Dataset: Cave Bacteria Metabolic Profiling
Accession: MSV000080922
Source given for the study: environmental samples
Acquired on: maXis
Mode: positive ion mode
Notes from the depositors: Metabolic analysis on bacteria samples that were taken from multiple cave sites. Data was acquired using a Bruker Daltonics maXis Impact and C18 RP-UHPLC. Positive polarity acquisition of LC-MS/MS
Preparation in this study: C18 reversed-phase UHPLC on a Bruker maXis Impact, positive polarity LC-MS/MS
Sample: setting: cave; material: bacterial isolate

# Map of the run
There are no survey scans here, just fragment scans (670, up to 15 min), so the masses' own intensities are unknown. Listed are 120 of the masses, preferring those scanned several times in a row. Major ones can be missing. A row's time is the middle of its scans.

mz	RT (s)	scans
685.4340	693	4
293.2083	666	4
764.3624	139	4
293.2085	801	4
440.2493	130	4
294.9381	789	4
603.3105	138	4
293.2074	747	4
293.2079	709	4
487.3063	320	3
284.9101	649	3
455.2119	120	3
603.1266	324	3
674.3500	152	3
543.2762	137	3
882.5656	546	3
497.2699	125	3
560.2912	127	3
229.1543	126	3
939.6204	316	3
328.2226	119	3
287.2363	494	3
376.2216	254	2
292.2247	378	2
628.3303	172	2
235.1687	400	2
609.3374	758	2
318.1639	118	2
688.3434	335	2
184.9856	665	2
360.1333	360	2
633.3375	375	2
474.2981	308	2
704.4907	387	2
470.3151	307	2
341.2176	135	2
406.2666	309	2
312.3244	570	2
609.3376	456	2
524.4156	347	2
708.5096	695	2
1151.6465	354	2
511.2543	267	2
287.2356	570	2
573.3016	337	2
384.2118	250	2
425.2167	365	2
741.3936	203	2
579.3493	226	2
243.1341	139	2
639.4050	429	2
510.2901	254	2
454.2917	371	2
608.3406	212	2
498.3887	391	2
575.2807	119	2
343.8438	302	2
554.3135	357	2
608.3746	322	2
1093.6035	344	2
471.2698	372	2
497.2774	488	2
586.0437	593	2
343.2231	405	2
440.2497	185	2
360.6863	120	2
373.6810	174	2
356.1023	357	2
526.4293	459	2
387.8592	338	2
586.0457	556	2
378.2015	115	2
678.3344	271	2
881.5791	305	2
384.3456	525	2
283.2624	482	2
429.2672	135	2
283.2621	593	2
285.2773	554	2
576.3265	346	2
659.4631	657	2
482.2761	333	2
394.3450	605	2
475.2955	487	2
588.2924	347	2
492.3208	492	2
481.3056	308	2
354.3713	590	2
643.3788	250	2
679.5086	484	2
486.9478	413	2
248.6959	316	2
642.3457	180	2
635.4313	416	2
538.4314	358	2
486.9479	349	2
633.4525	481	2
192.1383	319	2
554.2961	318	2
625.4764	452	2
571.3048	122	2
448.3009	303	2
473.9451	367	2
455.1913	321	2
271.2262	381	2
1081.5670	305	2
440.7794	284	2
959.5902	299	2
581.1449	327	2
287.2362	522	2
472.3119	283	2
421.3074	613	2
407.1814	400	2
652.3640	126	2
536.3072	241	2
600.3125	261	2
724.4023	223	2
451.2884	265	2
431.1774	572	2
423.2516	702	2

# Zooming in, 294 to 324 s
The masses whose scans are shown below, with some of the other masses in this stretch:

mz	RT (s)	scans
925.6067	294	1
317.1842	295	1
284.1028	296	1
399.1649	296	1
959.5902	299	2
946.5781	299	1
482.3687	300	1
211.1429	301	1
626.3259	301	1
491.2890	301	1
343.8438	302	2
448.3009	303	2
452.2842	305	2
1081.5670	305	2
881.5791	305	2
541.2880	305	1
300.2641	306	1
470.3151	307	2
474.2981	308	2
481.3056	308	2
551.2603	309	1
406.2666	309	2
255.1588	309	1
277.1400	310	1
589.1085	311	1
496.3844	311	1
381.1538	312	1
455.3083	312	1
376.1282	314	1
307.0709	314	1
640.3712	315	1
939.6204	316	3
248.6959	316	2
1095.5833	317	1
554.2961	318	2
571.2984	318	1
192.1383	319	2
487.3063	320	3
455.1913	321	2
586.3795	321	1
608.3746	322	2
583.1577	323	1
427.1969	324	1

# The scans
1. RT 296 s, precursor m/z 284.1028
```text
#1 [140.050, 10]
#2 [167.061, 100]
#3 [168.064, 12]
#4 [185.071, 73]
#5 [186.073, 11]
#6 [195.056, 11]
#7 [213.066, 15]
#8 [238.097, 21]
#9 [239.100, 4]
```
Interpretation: Tentatively 2-(9H-pyrido[3,4-b]indole-3-carbonylamino)propanoic acid, CC(NC(=O)c1cc2c(cn1)[nH]c1ccccc12)C(=O)O (C15H13N3O3, [M+H]+). Confidence 0.51.
Fragment ions:
- 140.050: C10H6N+ (loss of C5H8N2O3)
- 167.061: C11H7N2+ (loss of C4H7NO3)
- 185.071: C11H9N2O+ (loss of C4H5NO2)
- 195.056: C12H7N2O+ (loss of C3H7NO2)
- 213.066: C12H9N2O2+ (loss of C3H5NO)
- 238.097: C14H12N3O+ (loss of CH2O2)
Structure candidates for C15H13N3O3 [M+H]+, most likely first:
- 2-(9H-pyrido[3,4-b]indole-3-carbonylamino)propanoic acid, CC(NC(=O)c1cc2c(cn1)[nH]c1ccccc12)C(=O)O: 0.51
- CC(NC(=O)c1nccc2c1[nH]c1ccccc12)C(=O)O (in silico): 0.08
- not listed: 0.41

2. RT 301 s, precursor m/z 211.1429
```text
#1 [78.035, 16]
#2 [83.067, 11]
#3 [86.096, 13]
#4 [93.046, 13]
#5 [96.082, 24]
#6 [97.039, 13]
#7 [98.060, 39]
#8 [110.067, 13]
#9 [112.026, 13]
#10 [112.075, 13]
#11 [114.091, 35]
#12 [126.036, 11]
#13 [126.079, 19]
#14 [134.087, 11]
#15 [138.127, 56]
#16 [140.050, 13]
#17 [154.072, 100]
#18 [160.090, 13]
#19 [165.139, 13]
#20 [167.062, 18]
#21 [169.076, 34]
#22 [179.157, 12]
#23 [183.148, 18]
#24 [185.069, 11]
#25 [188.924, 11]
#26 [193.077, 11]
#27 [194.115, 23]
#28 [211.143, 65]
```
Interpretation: Tentative composition C11H19N2O2+. Confidence 0.85.
Fragment ions:
- 78.035: C5H4N+ (loss of C6H15NO2)
- 86.096: C5H12N+ (loss of C6H7NO2)
- 93.046: C5H5N2+ (loss of C6H14O2)
- 96.082: C6H10N+ (loss of C5H9NO2)
- 97.039: C4H5N2O+ (loss of C7H14O)
- 98.060: C5H8NO+ (loss of C6H11NO)
- 112.075: C6H10NO+ (loss of C5H9NO)
- 114.091: C6H12NO+ (loss of C5H7NO)
- 138.127: C9H16N+ (loss of C2H3NO2)
- 165.139: C10H17N2+ (loss of CH2O2)
- 183.148: C10H19N2O+ (loss of CO)
- 211.143: C11H19N2O2+ (precursor)

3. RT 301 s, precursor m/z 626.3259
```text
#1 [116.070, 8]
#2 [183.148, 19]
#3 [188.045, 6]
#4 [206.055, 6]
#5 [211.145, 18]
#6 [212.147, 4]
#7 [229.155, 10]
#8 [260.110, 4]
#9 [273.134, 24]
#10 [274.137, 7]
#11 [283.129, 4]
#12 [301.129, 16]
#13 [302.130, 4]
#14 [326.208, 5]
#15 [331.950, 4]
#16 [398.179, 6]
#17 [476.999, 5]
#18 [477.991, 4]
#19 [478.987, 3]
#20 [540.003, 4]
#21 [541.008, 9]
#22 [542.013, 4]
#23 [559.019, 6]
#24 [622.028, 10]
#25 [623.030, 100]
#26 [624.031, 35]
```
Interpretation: Ion C31H44N7O7+, likely [M+H]+ of C31H43N7O7; structure open. Much of the strong signal is not assigned to this ion.

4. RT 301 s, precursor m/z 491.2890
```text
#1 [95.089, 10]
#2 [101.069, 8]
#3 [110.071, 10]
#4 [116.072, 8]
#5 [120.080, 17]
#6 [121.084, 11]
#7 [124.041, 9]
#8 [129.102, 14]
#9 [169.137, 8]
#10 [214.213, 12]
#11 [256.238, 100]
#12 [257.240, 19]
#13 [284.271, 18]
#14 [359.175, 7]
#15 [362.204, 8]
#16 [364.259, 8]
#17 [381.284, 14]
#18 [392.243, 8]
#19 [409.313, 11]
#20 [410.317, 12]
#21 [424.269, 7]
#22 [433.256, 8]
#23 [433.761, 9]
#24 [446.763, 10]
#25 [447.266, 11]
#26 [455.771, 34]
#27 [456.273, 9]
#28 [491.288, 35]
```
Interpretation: By mass alone: 121.084 C5H13O3+, 116.072 C5H10NO2+.

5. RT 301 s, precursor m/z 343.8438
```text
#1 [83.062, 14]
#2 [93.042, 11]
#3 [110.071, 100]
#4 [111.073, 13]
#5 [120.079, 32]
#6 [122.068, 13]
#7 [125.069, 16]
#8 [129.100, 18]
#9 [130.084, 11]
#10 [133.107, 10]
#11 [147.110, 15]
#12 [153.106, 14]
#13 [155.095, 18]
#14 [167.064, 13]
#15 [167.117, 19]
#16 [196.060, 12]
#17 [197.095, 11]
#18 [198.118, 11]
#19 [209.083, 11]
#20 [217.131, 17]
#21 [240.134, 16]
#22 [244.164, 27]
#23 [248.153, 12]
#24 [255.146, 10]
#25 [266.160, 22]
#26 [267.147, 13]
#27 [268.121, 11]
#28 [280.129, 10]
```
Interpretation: By mass alone: 83.062 C4H7N2+.

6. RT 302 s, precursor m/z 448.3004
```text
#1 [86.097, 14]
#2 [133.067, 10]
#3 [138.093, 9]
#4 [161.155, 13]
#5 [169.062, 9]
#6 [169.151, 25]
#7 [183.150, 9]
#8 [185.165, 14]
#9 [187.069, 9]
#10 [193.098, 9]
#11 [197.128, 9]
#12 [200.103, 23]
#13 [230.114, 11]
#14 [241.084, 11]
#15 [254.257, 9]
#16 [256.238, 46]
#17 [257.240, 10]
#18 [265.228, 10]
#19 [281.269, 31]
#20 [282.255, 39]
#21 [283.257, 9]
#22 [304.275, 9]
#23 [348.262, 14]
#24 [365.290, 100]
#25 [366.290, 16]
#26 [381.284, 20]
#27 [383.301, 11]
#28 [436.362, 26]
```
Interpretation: By mass alone: 161.155 C9H21O2+, 138.093 C8H12NO+, 86.097 C5H12N+.

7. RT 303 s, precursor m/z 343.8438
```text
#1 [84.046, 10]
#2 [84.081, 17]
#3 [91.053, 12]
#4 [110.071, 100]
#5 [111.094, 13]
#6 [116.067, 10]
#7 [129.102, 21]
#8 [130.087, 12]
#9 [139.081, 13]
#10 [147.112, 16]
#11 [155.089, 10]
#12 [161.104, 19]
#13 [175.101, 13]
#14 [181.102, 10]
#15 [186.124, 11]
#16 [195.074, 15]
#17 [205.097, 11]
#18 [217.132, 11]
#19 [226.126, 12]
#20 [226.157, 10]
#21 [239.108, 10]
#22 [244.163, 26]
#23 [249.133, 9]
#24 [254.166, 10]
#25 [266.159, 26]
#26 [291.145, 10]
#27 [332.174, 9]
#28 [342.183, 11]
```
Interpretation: By mass alone: 84.081 C5H10N+, 84.046 C4H6NO+.

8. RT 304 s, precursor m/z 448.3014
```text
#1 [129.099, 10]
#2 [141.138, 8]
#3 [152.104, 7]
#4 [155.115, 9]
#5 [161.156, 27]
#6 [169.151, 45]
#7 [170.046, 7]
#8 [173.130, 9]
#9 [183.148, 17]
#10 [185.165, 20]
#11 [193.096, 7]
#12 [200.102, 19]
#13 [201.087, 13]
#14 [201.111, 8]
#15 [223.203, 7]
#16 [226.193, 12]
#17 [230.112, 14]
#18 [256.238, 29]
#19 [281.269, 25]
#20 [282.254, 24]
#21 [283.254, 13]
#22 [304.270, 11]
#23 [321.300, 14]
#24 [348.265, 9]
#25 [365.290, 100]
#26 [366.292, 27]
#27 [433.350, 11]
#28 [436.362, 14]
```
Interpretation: By mass alone: 161.156 C9H21O2+, 141.138 C8H17N2+.

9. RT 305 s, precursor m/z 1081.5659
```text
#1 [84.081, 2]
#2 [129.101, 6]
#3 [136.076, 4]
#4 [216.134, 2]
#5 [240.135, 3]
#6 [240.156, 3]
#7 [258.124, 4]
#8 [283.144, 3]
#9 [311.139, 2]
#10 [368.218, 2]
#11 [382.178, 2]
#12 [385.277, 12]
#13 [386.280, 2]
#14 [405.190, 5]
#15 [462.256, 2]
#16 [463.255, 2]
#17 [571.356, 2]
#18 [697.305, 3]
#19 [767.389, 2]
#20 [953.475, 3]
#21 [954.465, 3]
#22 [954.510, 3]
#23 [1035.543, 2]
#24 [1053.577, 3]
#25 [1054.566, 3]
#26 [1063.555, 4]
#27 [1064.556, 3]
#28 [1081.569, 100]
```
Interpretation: Neutral losses: H2O to 1063.555, CO to 1053.577. By mass alone: 84.081 C5H10N+.

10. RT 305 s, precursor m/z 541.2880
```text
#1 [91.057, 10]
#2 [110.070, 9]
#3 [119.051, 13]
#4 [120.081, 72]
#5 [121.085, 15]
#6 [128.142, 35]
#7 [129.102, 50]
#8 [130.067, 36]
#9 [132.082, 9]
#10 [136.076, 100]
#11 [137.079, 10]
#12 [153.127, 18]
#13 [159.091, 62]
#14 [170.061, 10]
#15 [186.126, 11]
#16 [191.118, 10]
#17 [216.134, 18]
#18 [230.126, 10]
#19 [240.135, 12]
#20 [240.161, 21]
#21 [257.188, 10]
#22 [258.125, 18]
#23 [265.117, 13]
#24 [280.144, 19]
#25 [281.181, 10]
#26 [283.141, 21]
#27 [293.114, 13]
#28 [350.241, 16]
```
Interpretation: Tentative composition C26H37N8O5+. Confidence 0.57.
Fragment ions:
- 110.070: C5H8N3+
- 119.051: C8H7O+
- 120.081: C8H10N+
- 128.142: C8H18N+
- 129.102: C6H13N2O+
- 130.067: C9H8N+
- 132.082: C9H10N+
- 136.076: C8H10NO+
- 153.127: C10H17O+
- 159.091: C10H11N2+
- 170.061: C11H8NO+
- 191.118: C11H15N2O+
- 216.134: C9H18N3O3+
- 240.135: C11H18N3O3+
- 240.161: C13H22NO3+
Structure candidates for C26H36N8O5 [M+H]+, most likely first:
- NC(=O)CNC(=O)C(Cc1ccccc1)NC(=O)C(CCCN=C(N)N)NC(=O)C(N)Cc1ccc(O)cc1: 0.38
- not listed: 0.62

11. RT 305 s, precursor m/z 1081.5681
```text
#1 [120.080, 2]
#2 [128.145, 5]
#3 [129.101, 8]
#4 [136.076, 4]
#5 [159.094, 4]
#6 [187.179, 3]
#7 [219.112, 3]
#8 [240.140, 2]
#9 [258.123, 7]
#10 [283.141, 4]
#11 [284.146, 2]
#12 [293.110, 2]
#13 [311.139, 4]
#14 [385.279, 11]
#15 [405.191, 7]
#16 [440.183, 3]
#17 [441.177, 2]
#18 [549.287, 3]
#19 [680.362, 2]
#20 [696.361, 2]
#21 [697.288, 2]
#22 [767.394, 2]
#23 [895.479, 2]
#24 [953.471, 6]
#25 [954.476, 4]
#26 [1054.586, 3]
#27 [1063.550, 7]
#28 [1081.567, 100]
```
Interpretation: Neutral losses: H2O to 1063.550.

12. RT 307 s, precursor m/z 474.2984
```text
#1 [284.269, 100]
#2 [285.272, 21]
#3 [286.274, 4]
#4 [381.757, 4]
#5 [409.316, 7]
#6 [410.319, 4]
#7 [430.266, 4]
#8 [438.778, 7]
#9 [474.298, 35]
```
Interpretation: Candidate ion formulas, none certain: C24H45NO6P+ 0.18.

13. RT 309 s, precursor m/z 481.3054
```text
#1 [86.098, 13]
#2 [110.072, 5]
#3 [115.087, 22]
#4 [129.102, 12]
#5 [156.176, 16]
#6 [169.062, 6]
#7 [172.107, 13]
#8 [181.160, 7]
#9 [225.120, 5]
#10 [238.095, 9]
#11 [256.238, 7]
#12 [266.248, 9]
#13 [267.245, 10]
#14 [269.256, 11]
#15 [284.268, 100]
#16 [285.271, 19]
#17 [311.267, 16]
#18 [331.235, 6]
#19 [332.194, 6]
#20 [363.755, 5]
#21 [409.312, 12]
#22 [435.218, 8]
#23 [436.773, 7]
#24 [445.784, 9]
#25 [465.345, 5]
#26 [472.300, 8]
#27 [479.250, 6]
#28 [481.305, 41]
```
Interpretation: By mass alone: 156.176 C10H22N+, 115.087 C5H11N2O+, 86.098 C5H12N+.

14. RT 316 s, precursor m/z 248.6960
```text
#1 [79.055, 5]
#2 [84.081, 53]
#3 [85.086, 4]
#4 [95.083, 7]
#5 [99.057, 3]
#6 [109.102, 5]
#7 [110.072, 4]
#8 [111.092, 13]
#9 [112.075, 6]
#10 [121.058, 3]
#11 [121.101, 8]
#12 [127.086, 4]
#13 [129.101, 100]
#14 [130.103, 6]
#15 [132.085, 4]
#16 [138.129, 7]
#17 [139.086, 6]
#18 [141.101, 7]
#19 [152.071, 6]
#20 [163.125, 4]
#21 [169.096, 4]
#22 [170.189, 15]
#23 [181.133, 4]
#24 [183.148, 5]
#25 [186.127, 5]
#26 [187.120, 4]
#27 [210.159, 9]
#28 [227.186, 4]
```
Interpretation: No confident match or formula.

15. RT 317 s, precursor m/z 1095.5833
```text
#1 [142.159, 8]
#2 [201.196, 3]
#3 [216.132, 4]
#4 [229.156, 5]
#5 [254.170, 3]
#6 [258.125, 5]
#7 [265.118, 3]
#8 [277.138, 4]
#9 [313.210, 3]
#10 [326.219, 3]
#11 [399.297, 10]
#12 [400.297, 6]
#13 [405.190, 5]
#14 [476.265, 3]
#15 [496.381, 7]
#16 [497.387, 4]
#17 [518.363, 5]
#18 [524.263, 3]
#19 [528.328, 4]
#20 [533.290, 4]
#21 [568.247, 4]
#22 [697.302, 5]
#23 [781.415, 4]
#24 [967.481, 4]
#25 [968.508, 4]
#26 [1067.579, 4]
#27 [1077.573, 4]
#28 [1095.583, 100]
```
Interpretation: Neutral losses: H2O to 1077.573. By mass alone: 142.159 C9H20N+.

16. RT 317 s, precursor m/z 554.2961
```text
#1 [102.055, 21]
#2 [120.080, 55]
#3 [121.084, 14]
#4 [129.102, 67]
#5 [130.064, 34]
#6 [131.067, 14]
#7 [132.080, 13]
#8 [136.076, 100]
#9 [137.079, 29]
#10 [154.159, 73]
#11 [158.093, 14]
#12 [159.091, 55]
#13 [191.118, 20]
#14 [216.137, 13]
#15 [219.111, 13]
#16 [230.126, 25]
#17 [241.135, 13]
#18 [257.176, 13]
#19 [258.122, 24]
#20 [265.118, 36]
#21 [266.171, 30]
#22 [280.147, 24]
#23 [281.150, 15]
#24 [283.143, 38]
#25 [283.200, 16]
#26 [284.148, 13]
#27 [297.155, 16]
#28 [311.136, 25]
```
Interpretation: By mass alone: 154.159 C10H20N+, 102.055 C4H8NO2+.

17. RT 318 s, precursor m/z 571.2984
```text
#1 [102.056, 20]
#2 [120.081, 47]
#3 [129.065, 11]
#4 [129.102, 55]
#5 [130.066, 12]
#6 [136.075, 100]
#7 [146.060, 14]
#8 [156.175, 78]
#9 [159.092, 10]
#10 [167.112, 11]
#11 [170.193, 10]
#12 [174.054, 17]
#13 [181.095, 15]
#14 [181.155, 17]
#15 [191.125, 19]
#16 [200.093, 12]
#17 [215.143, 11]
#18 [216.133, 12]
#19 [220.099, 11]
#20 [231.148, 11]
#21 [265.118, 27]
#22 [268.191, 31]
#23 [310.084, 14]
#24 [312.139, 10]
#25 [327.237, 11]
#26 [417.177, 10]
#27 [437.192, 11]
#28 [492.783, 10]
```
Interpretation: By mass alone: 156.175 C10H22N+, 102.056 C4H8NO2+.

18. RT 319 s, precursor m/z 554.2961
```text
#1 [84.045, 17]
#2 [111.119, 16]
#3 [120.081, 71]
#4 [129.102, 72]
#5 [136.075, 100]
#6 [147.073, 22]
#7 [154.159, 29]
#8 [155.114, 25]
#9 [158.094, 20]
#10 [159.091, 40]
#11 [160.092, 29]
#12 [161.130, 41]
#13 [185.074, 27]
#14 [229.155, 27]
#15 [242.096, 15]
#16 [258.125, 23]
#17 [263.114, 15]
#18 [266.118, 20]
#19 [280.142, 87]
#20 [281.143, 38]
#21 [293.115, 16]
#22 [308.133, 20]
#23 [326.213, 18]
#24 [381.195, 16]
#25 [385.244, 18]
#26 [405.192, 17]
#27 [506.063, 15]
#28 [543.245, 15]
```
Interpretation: By mass alone: 154.159 C10H20N+.

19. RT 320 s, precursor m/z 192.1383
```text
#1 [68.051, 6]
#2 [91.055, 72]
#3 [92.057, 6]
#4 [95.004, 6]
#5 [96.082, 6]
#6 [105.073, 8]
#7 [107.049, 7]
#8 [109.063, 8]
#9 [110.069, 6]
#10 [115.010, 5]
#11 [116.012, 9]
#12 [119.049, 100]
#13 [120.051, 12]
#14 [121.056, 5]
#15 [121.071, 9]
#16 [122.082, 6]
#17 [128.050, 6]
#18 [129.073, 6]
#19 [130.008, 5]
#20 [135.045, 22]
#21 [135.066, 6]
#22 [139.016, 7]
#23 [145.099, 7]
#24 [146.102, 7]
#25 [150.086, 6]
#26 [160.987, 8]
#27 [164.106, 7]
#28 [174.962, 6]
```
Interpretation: Ion formula C12H18NO+; adduct and structure open. Confidence 0.99.
Fragment ions:
- 68.051: C4H6N+ (loss of C8H12O)
- 91.055: C7H7+ (loss of C5H11NO)
- 96.082: C6H10N+ (loss of C6H8O)
- 107.049: C7H7O+ (loss of C5H11N)
- 109.063: C7H9O+ (loss of C5H9N)
- 119.049: C8H7O+ (loss of C4H11N)
- 164.106: C10H14NO+ (loss of C2H4)

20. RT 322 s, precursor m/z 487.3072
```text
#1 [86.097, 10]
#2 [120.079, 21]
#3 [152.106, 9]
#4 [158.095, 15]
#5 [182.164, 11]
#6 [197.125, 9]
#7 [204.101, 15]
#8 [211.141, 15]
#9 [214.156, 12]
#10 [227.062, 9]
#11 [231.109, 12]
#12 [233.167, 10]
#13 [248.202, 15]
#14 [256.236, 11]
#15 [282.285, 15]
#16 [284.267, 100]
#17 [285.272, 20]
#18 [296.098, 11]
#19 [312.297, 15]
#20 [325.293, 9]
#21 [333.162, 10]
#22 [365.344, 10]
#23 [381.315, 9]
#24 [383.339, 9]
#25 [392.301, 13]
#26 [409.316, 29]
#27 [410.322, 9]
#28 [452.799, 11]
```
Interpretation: By mass alone: 86.097 C5H12N+.

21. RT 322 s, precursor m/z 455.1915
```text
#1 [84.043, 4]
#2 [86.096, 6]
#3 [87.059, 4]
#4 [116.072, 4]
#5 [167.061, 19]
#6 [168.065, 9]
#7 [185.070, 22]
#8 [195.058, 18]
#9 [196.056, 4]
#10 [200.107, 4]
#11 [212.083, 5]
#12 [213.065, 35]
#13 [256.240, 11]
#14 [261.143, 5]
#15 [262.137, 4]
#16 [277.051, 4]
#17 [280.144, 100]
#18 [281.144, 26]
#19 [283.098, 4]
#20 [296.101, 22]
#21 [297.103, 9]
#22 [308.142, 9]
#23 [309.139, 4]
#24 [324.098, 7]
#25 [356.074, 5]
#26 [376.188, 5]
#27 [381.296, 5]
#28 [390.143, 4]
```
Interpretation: Tentative composition C23H27N4O6+. Confidence 0.53.
Fragment ions:
- 86.096: C5H12N+
- 116.072: C5H10NO2+
- 167.061: C11H7N2+
- 185.070: C11H9N2O+
- 196.056: C4H10N3O6+
- 200.107: C13H14NO+
- 212.083: C12H10N3O+
- 213.065: C12H9N2O2+
- 261.143: C11H21N2O5+ (loss of C12H6N2O)
- 262.137: C17H16N3+ (loss of C6H11NO6)
- 280.144: C17H18N3O+ (loss of C6H9NO5)
- 283.098: C17H15O4+ (loss of C6H12N4O2)
- 296.101: C16H14N3O3+ (loss of C7H13NO3)
- 308.142: C18H18N3O2+ (loss of C5H9NO4)

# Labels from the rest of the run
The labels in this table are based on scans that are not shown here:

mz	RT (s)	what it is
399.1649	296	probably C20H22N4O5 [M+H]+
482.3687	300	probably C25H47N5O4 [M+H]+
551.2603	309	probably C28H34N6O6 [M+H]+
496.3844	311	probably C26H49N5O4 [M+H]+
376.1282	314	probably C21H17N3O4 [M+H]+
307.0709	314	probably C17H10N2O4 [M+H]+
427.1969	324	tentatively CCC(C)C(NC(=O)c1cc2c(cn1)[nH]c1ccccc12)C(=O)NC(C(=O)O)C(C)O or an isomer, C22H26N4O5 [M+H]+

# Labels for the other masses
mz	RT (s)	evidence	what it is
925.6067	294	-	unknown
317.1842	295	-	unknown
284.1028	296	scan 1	tentatively 2-(9H-pyrido[3,4-b]indole-3-carbonylamino)propanoic acid, C15H13N3O3 [M+H]+
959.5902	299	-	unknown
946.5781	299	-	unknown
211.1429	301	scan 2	tentatively C11H19N2O2+
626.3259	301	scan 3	probably C31H43N7O7 [M+H]+ (the spectrum may be mixed)
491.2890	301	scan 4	unknown
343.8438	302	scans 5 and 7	unknown
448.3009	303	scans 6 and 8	unknown
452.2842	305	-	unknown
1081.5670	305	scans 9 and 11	unknown
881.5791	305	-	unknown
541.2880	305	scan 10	tentatively C26H37N8O5+
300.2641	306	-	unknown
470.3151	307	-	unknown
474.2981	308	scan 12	unknown
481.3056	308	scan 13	unknown
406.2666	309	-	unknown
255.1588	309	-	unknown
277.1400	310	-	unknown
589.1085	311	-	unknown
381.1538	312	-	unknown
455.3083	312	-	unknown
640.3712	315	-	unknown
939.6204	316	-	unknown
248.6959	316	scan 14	unknown
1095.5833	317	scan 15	unknown
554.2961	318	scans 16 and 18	unknown
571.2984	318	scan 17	unknown
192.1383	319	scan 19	C12H18NO+
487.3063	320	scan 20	unknown
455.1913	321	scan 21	tentatively C23H27N4O6+
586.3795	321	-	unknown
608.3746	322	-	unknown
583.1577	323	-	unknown